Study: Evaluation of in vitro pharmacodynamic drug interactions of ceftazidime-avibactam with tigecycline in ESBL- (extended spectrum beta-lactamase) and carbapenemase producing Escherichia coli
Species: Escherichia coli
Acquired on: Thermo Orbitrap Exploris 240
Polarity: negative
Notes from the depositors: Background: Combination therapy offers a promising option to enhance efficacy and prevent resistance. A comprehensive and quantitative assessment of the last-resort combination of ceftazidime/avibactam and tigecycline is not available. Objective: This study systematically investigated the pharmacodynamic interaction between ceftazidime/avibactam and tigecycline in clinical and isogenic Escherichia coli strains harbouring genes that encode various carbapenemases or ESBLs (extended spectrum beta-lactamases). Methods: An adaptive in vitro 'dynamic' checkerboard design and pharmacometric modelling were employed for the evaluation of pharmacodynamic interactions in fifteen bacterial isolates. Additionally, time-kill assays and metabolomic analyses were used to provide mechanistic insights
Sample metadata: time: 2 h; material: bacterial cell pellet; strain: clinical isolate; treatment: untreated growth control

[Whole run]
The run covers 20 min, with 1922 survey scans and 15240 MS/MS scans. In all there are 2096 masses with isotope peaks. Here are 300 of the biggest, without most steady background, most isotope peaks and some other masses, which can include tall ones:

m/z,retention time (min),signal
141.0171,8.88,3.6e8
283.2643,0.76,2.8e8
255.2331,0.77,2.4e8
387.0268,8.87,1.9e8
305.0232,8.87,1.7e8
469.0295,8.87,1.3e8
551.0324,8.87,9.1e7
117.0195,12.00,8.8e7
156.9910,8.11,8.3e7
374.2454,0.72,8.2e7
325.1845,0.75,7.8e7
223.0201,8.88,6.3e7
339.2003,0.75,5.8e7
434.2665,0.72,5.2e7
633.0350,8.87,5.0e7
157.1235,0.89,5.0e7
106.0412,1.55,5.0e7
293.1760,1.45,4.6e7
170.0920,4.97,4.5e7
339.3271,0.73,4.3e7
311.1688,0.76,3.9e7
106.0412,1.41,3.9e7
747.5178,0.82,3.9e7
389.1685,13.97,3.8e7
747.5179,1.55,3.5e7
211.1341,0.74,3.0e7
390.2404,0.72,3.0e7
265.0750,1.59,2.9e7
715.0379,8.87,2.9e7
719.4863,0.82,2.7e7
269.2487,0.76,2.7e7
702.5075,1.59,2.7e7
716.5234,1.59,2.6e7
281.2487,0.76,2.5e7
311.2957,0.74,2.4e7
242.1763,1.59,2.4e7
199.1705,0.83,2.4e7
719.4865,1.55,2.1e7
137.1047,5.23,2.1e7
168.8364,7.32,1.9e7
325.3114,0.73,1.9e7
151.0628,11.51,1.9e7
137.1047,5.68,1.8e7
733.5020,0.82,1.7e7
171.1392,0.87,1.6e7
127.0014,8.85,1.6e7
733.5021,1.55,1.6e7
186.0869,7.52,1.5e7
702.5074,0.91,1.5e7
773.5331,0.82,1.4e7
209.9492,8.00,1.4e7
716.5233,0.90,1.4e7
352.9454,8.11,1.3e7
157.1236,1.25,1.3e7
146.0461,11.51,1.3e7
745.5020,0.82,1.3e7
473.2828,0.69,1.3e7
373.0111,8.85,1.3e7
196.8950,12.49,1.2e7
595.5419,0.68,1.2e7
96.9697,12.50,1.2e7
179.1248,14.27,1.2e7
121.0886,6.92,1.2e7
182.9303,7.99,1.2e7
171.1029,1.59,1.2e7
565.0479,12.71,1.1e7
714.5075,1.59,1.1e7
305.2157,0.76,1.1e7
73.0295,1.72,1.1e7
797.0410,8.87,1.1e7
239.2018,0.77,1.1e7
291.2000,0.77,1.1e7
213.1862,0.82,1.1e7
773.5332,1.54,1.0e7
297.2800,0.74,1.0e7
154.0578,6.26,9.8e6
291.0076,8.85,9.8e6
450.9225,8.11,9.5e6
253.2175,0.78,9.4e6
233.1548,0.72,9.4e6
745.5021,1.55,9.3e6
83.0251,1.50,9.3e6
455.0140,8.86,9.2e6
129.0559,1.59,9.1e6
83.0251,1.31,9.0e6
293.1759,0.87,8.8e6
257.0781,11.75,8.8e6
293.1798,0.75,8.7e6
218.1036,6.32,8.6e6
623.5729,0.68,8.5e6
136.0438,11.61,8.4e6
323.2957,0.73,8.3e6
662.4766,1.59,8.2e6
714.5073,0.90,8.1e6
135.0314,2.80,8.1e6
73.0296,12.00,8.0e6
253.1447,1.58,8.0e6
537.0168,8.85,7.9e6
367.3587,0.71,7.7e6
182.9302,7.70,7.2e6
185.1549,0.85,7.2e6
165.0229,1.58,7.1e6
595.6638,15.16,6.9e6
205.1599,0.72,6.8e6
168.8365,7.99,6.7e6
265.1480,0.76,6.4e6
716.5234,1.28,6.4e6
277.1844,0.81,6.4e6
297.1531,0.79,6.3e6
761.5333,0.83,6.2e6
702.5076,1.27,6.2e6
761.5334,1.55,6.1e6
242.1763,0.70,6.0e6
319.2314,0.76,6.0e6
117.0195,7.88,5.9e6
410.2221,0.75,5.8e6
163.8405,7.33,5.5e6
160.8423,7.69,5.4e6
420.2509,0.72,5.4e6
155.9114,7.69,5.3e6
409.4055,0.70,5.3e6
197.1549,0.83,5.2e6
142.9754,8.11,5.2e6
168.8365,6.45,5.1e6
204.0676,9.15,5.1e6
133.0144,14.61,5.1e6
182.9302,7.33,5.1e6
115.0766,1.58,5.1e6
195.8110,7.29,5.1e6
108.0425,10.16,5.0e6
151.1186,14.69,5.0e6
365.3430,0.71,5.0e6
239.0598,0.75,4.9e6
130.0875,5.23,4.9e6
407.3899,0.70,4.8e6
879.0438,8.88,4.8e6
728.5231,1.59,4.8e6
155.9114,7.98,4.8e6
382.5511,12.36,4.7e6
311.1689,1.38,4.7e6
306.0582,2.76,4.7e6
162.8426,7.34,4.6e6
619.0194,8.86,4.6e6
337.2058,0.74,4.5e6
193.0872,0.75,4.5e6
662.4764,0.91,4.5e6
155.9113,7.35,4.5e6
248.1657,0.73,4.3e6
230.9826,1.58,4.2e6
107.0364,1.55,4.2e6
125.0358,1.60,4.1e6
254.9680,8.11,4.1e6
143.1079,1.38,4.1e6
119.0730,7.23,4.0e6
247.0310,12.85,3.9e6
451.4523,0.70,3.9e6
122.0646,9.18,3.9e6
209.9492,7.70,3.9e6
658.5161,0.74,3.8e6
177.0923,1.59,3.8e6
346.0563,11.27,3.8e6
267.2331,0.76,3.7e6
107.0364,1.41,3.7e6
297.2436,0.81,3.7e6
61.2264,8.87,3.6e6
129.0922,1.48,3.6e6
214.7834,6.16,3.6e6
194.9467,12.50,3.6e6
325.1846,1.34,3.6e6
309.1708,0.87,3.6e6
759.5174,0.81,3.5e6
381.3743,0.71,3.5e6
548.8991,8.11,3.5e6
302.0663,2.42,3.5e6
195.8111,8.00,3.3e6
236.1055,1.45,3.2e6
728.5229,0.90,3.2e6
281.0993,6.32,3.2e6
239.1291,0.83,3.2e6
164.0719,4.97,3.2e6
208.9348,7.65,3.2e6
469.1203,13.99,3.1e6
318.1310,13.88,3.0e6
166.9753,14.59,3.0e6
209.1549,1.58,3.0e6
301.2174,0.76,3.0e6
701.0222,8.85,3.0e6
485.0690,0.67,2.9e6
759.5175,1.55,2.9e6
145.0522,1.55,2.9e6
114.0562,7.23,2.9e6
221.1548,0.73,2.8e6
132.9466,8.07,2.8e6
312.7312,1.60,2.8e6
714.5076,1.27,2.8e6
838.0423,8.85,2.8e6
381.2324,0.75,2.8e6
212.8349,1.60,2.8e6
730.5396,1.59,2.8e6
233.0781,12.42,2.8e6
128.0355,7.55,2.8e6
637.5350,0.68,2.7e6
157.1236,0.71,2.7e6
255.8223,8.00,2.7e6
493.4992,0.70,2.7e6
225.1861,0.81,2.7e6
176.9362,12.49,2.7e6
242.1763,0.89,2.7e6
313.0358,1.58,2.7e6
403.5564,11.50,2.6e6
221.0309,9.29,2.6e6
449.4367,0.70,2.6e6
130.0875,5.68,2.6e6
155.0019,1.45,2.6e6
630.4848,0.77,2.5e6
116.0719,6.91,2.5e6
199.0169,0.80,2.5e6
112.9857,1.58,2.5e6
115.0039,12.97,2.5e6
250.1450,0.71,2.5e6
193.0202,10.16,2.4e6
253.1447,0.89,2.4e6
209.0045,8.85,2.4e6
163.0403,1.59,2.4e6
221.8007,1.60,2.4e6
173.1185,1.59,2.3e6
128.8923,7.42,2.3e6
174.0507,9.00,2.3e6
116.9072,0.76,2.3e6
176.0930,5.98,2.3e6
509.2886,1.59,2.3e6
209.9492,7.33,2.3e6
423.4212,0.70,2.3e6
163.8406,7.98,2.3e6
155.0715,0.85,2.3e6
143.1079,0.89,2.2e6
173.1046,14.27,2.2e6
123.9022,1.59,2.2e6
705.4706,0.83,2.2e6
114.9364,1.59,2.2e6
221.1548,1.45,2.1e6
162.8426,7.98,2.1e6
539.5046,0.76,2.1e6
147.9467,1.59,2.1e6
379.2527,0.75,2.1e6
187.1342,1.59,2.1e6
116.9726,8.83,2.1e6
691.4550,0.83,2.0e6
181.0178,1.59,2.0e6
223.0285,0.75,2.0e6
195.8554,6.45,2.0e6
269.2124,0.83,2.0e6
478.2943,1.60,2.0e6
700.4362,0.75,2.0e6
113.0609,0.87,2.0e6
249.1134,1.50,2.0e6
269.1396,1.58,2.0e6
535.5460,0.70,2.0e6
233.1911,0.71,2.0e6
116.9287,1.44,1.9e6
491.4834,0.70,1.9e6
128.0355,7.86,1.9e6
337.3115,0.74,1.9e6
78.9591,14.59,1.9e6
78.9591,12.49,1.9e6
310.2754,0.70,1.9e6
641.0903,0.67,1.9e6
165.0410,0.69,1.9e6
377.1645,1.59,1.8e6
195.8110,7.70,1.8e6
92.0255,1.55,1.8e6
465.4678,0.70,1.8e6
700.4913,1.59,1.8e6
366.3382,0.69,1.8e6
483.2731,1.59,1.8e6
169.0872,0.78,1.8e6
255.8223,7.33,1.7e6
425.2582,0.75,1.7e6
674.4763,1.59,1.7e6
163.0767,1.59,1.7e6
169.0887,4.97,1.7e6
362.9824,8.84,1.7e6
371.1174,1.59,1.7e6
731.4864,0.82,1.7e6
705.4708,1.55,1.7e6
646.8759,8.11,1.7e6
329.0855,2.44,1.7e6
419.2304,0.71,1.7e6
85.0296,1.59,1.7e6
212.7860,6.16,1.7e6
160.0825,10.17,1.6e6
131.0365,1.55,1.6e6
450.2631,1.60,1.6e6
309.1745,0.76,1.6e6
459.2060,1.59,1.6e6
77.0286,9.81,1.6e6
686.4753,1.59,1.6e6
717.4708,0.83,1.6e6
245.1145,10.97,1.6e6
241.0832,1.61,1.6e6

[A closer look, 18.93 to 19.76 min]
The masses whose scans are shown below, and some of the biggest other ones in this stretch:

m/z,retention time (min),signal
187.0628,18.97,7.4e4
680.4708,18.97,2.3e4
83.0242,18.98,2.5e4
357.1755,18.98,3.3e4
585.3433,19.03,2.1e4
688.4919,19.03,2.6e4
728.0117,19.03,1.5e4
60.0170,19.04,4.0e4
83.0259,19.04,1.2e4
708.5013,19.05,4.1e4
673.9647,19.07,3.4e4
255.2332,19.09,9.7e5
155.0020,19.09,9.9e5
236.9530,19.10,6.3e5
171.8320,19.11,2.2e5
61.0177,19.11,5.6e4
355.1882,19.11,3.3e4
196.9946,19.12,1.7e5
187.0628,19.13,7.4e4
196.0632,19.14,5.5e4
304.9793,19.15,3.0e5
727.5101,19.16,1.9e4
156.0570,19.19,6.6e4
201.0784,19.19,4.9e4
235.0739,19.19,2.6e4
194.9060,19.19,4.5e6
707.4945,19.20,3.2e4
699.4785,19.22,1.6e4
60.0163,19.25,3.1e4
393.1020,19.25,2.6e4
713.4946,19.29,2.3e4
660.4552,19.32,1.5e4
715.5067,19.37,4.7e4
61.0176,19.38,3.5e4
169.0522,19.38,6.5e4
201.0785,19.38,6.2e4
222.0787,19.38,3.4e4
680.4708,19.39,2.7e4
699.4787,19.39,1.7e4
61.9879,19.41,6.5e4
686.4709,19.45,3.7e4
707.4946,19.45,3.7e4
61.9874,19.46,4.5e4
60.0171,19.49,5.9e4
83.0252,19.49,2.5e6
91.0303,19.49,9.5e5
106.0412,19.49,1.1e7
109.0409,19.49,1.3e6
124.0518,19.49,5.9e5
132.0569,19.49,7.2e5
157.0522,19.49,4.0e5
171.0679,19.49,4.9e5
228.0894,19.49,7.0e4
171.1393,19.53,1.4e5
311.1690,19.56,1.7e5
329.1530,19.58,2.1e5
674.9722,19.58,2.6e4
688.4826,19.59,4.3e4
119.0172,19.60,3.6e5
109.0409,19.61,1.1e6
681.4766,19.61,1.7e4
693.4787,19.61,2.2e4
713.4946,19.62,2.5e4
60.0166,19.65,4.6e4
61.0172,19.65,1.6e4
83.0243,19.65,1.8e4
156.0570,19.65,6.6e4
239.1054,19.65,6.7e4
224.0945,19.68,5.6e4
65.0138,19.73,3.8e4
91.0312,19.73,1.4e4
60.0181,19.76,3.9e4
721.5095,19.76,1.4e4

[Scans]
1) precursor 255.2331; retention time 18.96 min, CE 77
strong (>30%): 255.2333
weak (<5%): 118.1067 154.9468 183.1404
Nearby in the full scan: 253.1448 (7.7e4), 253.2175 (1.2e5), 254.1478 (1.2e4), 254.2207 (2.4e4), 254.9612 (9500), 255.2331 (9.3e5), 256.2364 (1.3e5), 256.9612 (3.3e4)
Ion formula probably C16H31O2-.

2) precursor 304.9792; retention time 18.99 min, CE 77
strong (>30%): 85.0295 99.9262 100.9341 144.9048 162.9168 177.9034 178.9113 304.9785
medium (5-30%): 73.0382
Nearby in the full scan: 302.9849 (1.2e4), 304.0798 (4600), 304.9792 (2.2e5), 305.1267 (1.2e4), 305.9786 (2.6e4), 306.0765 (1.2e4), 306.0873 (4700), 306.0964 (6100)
Reads as inorganic or metal-containing ion.

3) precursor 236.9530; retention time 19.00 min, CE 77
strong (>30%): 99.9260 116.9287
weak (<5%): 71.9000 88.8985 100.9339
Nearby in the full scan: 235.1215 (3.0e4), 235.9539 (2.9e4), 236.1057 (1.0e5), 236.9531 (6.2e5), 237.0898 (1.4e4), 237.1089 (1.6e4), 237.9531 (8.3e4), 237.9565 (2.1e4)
Reads as inorganic or metal-containing ion. This scan alone may not settle the call.

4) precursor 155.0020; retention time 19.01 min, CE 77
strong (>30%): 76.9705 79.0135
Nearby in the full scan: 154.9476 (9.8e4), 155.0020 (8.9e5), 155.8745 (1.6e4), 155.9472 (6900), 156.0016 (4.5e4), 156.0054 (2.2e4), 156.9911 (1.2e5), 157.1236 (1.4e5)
The ion is C3H7O5S-. This scan alone may not settle the call.
Assigned peaks:
  76.9705 CHO2S- (loss of C2H6O3)

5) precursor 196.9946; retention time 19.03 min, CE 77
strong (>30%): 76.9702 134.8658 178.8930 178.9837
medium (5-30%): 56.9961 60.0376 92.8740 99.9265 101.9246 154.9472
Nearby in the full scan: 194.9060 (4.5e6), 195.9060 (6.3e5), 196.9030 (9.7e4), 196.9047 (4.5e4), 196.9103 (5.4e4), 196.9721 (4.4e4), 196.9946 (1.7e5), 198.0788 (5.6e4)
Reads as inorganic or metal-containing ion. The spectrum may be mixed.

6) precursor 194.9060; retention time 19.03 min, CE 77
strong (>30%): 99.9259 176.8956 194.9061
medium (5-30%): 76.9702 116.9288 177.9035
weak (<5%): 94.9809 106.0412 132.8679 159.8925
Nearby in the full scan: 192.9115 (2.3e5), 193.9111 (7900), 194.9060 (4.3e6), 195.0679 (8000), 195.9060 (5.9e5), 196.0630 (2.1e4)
Reads as inorganic or metal-containing ion.

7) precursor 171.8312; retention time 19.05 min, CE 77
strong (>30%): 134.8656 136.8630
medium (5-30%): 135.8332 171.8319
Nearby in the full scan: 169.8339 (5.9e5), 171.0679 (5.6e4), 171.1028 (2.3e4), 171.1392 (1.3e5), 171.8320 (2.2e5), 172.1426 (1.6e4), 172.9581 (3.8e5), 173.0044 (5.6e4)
Reads as inorganic or metal-containing ion. This scan alone may not settle the call.

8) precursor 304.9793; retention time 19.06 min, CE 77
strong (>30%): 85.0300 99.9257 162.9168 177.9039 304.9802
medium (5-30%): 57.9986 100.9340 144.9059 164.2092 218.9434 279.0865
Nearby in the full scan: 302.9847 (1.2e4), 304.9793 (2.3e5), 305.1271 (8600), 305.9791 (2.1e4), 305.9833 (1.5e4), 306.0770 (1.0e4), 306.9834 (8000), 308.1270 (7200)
Reads as inorganic or metal-containing ion.

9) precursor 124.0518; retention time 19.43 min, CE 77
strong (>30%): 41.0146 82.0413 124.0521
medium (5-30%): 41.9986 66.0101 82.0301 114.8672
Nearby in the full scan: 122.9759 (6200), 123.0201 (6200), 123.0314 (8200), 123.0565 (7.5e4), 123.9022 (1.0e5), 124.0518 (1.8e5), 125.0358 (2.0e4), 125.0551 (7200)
Likely formula C5H7N3O ([M-H]-, ion C5H6N3O-).
Assigned peaks:
  124.0521 C5H6N3O- (precursor)
  82.0413 C3H4N3- (loss of C2H2O)
  82.0301 C4H4NO- (loss of CH2N2)
  41.9986 CNO- (loss of C4H6N2)
Chance of each structure for C5H7N3O [M-H]-:
  CC1=NC(=N)NC(=O)C1 (in silico), p=0.06
  6-amino-2-imino-3H-pyridin-4-ol, N=C1CC(O)=CC(N)=N1, p=0.04
  other, p=0.90

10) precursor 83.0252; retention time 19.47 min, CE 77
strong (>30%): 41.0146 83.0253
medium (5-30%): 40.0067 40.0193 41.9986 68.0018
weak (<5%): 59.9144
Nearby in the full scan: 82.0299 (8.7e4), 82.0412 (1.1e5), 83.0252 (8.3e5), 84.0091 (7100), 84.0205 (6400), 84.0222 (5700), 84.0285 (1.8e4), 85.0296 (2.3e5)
The ion is C3H3N2O-.
Assigned peaks:
  83.0253 C3H3N2O- (precursor)
  68.0018 C2N2O-•
  41.9986 CNO- (loss of C2H3N)
  40.0193 C2H2N- (loss of HNCO)

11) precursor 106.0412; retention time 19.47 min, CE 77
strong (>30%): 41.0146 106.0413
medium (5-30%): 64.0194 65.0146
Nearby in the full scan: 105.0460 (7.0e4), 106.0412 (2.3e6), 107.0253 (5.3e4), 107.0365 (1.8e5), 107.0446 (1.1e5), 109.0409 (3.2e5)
Likely formula C5H5N3 ([M-H]-, ion C5H4N3-).
Assigned peaks:
  106.0413 C5H4N3- (precursor)
  65.0146 C3HN2- (loss of C2H3N)
  64.0194 C4H2N- (loss of CH2N2)
Chance of each structure for C5H5N3 [M-H]-:
  5-ethynyl-1H-imidazol-2-amine, C#Cc1cnc(N)[nH]1, p=0.10
  CC(CC#N)=NC#N (in silico), p=0.04
  other, p=0.86

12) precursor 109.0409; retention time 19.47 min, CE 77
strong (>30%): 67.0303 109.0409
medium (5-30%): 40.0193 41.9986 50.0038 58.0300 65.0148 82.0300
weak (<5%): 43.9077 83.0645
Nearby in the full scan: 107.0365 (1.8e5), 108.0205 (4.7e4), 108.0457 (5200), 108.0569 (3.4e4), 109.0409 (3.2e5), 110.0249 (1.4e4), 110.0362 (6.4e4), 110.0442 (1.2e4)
Likely formula C5H6N2O ([M-H]-, ion C5H5N2O-).
Assigned peaks:
  109.0409 C5H5N2O- (precursor)
  82.0300 C4H4NO- (loss of HCN)
  67.0303 C3H3N2- (loss of C2H2O)
  65.0148 C3HN2- (loss of C2H4O)
  50.0038 C3N- (loss of C2H5NO)
  41.9986 CNO- (loss of C4H5N)
  40.0193 C2H2N- (loss of C3H3NO)
Chance of each structure for C5H6N2O [M-H]-:
  N-[(Z)-2-cyanoethenyl]acetamide, CC(=O)NC=CC#N, p=0.30
  N-(1-cyanoethenyl)acetamide, C=C(C#N)NC(C)=O, p=0.08
  other, p=0.62

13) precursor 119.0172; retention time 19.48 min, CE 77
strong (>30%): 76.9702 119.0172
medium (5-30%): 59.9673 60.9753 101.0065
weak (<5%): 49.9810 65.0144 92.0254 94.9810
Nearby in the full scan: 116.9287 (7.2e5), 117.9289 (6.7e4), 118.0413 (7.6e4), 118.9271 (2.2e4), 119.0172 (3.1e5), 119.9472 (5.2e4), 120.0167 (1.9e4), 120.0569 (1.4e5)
Ion formula probably C4H7O2S-.
Assigned peaks:
  119.0172 C4H7O2S- (precursor)
  101.0065 C4H5OS- (loss of H2O)
  76.9702 CHO2S- (loss of C3H6)
  60.9753 CHOS- (loss of C3H6O)

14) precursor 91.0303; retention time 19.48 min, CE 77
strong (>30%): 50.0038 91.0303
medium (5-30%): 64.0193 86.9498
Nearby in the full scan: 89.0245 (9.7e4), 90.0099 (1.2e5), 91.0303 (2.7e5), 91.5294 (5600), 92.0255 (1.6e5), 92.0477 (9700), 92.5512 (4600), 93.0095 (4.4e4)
Likely formula C5H4N2 ([M-H]-, ion C5H3N2-).
Assigned peaks:
  91.0303 C5H3N2- (precursor)
  64.0193 C4H2N- (loss of HCN)
  50.0038 C3N- (loss of C2H3N)
Chance of each structure for C5H4N2 [M-H]-:
  Pyrrole-2-carbonitrile, N#Cc1ccc[nH]1, p=0.26
  1H-pyrrole-3-carbonitrile, N#Cc1cc[nH]c1, p=0.09
  4-isocyanobuta-1,3-dien-1-imine, [C-]#[N+]C=CC=C=N, p=0.04
  other, p=0.61

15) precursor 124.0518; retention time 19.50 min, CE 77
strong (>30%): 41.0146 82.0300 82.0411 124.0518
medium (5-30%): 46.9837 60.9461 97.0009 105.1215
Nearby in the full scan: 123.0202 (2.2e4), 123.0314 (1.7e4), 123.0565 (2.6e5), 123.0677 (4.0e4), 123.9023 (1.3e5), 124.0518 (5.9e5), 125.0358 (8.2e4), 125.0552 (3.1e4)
The ion is C5H6N3O-.
Assigned peaks:
  124.0518 C5H6N3O- (precursor)
  82.0411 C3H4N3- (loss of C2H2O)
  82.0300 C4H4NO- (loss of CH2N2)

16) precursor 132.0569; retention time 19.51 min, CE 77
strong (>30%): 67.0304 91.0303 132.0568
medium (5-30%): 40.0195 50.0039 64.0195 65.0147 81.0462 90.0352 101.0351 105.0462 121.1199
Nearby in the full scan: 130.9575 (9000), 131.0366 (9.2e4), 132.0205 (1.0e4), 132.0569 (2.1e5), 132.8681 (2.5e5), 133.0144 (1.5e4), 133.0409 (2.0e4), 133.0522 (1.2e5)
Likely formula C7H7N3 ([M-H]-, ion C7H6N3-).
Assigned peaks:
  132.0568 C7H6N3- (precursor)
  105.0462 C6H5N2- (loss of HCN)
  91.0303 C5H3N2- (loss of C2H3N)
  90.0352 C6H4N- (loss of CH2N2)
  67.0304 C3H3N2- (loss of C4H3N)
  65.0147 C3HN2- (loss of C4H5N)
  64.0195 C4H2N- (loss of C3H4N2)
  50.0039 C3N- (loss of C4H6N2)
  40.0195 C2H2N- (loss of C5H4N2)
Chance of each structure for C7H7N3 [M-H]-:
  imidazo[1,2-a]pyridin-5-amine, Nc1cccc2nccn12, p=0.09
  1-(1H-pyrrol-2-yl)imidazole, c1c[nH]c(-n2ccnc2)c1, p=0.08
  1-(1H-pyrrol-3-yl)imidazole, c1cn(-c2cc[nH]c2)cn1, p=0.03
  other, p=0.80

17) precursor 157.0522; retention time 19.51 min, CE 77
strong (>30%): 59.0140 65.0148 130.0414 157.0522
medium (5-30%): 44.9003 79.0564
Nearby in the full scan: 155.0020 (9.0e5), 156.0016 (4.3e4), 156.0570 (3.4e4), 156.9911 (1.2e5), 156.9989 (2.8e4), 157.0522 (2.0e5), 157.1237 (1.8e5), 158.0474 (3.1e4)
Likely formula C8H6N4 ([M-H]-, ion C8H5N4-).
Assigned peaks:
  157.0522 C8H5N4- (precursor)
  130.0414 C7H4N3- (loss of HCN)
  65.0148 C3HN2- (loss of C5H4N2)
Chance of each structure for C8H6N4 [M-H]-:
  [3-(cyanoamino)phenyl]cyanamide, N#CNc1cccc(NC#N)c1, p=0.06
  [2-(cyanoamino)phenyl]cyanamide, N#CNc1ccccc1NC#N, p=0.06
  quinoxaline-2,3-diimine, N=C1N=c2ccccc2=NC1=N, p=0.05
  [4-(cyanoamino)phenyl]cyanamide, N#CNc1ccc(NC#N)cc1, p=0.04
  other, p=0.79

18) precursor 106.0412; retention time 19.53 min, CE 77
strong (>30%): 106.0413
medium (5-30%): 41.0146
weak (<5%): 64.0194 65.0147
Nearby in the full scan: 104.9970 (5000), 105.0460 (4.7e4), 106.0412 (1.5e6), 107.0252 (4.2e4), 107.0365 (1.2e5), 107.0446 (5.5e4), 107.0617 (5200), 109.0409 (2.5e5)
The ion is C5H4N3-.
Assigned peaks:
  106.0413 C5H4N3- (precursor)
  65.0147 C3HN2- (loss of C2H3N)
  64.0194 C4H2N- (loss of CH2N2)

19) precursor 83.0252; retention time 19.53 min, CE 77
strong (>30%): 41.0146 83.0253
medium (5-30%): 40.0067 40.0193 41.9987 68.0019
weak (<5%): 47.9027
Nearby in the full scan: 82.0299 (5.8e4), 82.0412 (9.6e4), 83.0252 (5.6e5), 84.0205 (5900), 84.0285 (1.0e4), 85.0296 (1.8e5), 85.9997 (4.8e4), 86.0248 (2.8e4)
Likely formula C3H4N2O ([M-H]-, ion C3H3N2O-).
Assigned peaks:
  83.0253 C3H3N2O- (precursor)
  68.0019 C2N2O-•
  41.9987 CNO- (loss of C2H3N)
  40.0193 C2H2N- (loss of HNCO)
Chance of each structure for C3H4N2O [M-H]-:
  N-cyanoacetamide, CC(=O)NC#N, p=0.31
  other, p=0.69

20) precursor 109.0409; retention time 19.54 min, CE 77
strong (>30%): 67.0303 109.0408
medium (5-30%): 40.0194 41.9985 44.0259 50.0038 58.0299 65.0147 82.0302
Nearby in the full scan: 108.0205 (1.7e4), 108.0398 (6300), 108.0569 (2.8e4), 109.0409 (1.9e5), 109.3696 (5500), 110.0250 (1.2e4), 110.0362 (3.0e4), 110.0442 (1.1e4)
Likely formula C5H6N2O ([M-H]-, ion C5H5N2O-).
Assigned peaks:
  109.0408 C5H5N2O- (precursor)
  82.0302 C4H4NO- (loss of HCN)
  67.0303 C3H3N2- (loss of C2H2O)
  65.0147 C3HN2- (loss of C2H4O)
  50.0038 C3N- (loss of C2H5NO)
  41.9985 CNO- (loss of C4H5N)
  40.0194 C2H2N- (loss of C3H3NO)
Chance of each structure for C5H6N2O [M-H]-:
  N-[(Z)-2-cyanoethenyl]acetamide, CC(=O)NC=CC#N, p=0.30
  N-(1-cyanoethenyl)acetamide, C=C(C#N)NC(C)=O, p=0.08
  other, p=0.62

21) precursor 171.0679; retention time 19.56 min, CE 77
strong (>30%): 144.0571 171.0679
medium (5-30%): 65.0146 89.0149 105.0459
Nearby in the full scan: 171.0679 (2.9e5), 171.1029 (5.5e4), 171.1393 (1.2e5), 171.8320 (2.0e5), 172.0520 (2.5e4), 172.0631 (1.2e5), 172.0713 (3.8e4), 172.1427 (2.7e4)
The ion is C9H7N4-.
Assigned peaks:
  171.0679 C9H7N4- (precursor)
  144.0571 C8H6N3- (loss of HCN)
  105.0459 C6H5N2- (loss of C3H2N2)
  65.0146 C3HN2-

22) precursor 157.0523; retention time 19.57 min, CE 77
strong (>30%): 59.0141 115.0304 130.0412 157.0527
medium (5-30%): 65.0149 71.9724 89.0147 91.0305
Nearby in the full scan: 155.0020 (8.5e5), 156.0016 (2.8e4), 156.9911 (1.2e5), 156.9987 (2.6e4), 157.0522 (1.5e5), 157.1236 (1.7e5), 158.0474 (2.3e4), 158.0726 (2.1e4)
Likely formula C8H6N4 ([M-H]-, ion C8H5N4-).
Assigned peaks:
  157.0527 C8H5N4- (precursor)
  130.0412 C7H4N3- (loss of HCN)
  91.0305 C5H3N2- (loss of C3H2N2)
  65.0149 C3HN2- (loss of C5H4N2)
Chance of each structure for C8H6N4 [M-H]-:
  [3-(cyanoamino)phenyl]cyanamide, N#CNc1cccc(NC#N)c1, p=0.06
  [2-(cyanoamino)phenyl]cyanamide, N#CNc1ccccc1NC#N, p=0.06
  quinoxaline-2,3-diimine, N=C1N=c2ccccc2=NC1=N, p=0.05
  [4-(cyanoamino)phenyl]cyanamide, N#CNc1ccc(NC#N)cc1, p=0.04
  other, p=0.79

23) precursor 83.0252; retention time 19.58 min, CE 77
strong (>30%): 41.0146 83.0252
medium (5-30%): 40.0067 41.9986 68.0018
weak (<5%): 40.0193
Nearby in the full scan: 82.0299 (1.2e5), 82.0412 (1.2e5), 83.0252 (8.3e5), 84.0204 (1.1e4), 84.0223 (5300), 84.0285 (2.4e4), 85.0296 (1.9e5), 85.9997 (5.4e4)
Likely formula C3H4N2O ([M-H]-, ion C3H3N2O-).
Assigned peaks:
  83.0252 C3H3N2O- (precursor)
  68.0018 C2N2O-•
  41.9986 CNO- (loss of C2H3N)
  40.0193 C2H2N- (loss of HNCO)
Chance of each structure for C3H4N2O [M-H]-:
  N-cyanoacetamide, CC(=O)NC#N, p=0.31
  other, p=0.69

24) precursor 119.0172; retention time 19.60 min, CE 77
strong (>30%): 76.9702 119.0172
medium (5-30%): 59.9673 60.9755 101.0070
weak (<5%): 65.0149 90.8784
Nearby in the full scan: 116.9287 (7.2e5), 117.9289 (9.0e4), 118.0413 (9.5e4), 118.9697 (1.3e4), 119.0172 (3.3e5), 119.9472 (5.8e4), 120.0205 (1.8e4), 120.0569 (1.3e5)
Ion formula probably C4H7O2S-.
Assigned peaks:
  119.0172 C4H7O2S- (precursor)
  101.0070 C4H5OS- (loss of H2O)
  76.9702 CHO2S- (loss of C3H6)
  60.9755 CHOS- (loss of C3H6O)

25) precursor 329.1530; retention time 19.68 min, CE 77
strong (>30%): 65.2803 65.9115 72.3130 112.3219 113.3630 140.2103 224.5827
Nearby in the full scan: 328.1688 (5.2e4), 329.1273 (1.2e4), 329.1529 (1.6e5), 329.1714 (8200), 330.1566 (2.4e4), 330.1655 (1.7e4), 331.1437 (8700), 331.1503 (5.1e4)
Ion formula probably C17H26ClO4-. This scan alone may not settle the call. Some main peaks are unassigned, so the spectrum may be mixed.

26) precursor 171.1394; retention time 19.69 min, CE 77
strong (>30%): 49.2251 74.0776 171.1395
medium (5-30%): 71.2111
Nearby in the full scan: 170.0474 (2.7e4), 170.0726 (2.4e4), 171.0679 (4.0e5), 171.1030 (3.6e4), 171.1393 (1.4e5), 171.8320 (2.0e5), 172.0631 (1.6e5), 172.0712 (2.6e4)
The ion is C10H19O2-. This scan alone may not settle the call. The spectrum may be mixed.

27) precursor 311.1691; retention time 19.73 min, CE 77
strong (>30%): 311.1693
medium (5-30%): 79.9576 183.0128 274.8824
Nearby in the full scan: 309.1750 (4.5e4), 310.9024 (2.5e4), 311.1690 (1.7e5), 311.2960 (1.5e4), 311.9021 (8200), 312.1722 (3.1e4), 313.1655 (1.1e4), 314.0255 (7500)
Likely formula C17H28O3S ([M-H]-, ion C17H27O3S-).
Assigned peaks:
  311.1693 C17H27O3S- (precursor)
  183.0128 C8H7O3S-
Chance of each structure for C17H28O3S [M-H]-:
  4-undecylbenzenesulfonic acid, CCCCCCCCCCCc1ccc(S(=O)(=O)O)cc1, p=0.10
  2-undecan-4-ylbenzenesulfonic acid, CCCCCCCC(CCC)c1ccccc1S(=O)(=O)O, p=0.03
  other, p=0.87

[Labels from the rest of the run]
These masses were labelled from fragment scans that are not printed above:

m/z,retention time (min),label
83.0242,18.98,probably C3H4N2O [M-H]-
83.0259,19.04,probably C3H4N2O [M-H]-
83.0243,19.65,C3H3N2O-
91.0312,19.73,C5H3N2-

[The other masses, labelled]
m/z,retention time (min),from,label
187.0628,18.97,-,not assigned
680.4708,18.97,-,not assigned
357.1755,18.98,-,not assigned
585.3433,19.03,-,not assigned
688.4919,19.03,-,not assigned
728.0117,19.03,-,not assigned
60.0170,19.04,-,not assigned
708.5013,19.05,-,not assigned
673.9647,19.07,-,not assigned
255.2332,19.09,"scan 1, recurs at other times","tentatively C16H31O2- (perhaps background, or a peak's tail)"
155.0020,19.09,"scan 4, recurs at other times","probably C3H7O5S- (perhaps background, or a peak's tail)"
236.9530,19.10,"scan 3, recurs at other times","probably an inorganic or metal-containing ion (perhaps background, or a peak's tail)"
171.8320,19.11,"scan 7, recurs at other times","probably an inorganic or metal-containing ion (perhaps background, or a peak's tail)"
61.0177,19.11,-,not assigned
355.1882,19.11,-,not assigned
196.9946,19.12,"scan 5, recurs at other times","probably an inorganic or metal-containing ion (perhaps background, or a peak's tail)"
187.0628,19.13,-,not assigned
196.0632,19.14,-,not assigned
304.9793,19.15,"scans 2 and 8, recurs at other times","probably an inorganic or metal-containing ion (perhaps background, or a peak's tail)"
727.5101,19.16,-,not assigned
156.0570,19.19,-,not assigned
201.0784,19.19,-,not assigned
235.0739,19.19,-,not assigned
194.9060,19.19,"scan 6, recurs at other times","probably an inorganic or metal-containing ion (perhaps background, or a peak's tail)"
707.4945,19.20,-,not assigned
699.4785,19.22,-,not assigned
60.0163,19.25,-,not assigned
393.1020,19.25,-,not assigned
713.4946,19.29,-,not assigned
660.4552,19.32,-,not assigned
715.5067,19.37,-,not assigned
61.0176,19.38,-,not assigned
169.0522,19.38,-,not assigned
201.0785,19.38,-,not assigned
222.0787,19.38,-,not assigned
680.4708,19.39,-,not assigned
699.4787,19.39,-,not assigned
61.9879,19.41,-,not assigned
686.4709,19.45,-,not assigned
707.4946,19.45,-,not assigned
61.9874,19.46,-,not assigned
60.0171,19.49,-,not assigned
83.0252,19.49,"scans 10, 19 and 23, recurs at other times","probably C3H4N2O [M-H]- (perhaps background, or a peak's tail)"
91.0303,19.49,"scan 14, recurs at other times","probably C5H4N2 [M-H]- (perhaps background, or a peak's tail)"
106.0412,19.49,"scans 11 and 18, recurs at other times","probably C5H5N3 [M-H]- (perhaps background, or a peak's tail)"
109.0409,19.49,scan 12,probably C5H6N2O [M-H]-
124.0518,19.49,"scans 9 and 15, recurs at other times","probably C5H7N3O [M-H]- (perhaps background, or a peak's tail)"
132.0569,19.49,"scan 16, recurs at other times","probably C7H7N3 [M-H]- (perhaps background, or a peak's tail)"
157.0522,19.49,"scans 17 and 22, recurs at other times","probably C8H6N4 [M-H]- (perhaps background, or a peak's tail)"
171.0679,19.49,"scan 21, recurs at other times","C9H7N4- (perhaps background, or a peak's tail)"
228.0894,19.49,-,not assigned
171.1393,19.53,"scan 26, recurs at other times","probably C10H19O2- (the spectrum may be mixed) (perhaps background, or a peak's tail)"
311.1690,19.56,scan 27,probably C17H28O3S [M-H]-
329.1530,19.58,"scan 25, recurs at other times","tentatively C17H26ClO4- (the spectrum may be mixed) (perhaps background, or a peak's tail)"
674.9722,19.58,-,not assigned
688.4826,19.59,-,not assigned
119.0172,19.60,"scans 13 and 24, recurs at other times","tentatively C4H7O2S- (perhaps background, or a peak's tail)"
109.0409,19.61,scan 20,probably C5H6N2O [M-H]-
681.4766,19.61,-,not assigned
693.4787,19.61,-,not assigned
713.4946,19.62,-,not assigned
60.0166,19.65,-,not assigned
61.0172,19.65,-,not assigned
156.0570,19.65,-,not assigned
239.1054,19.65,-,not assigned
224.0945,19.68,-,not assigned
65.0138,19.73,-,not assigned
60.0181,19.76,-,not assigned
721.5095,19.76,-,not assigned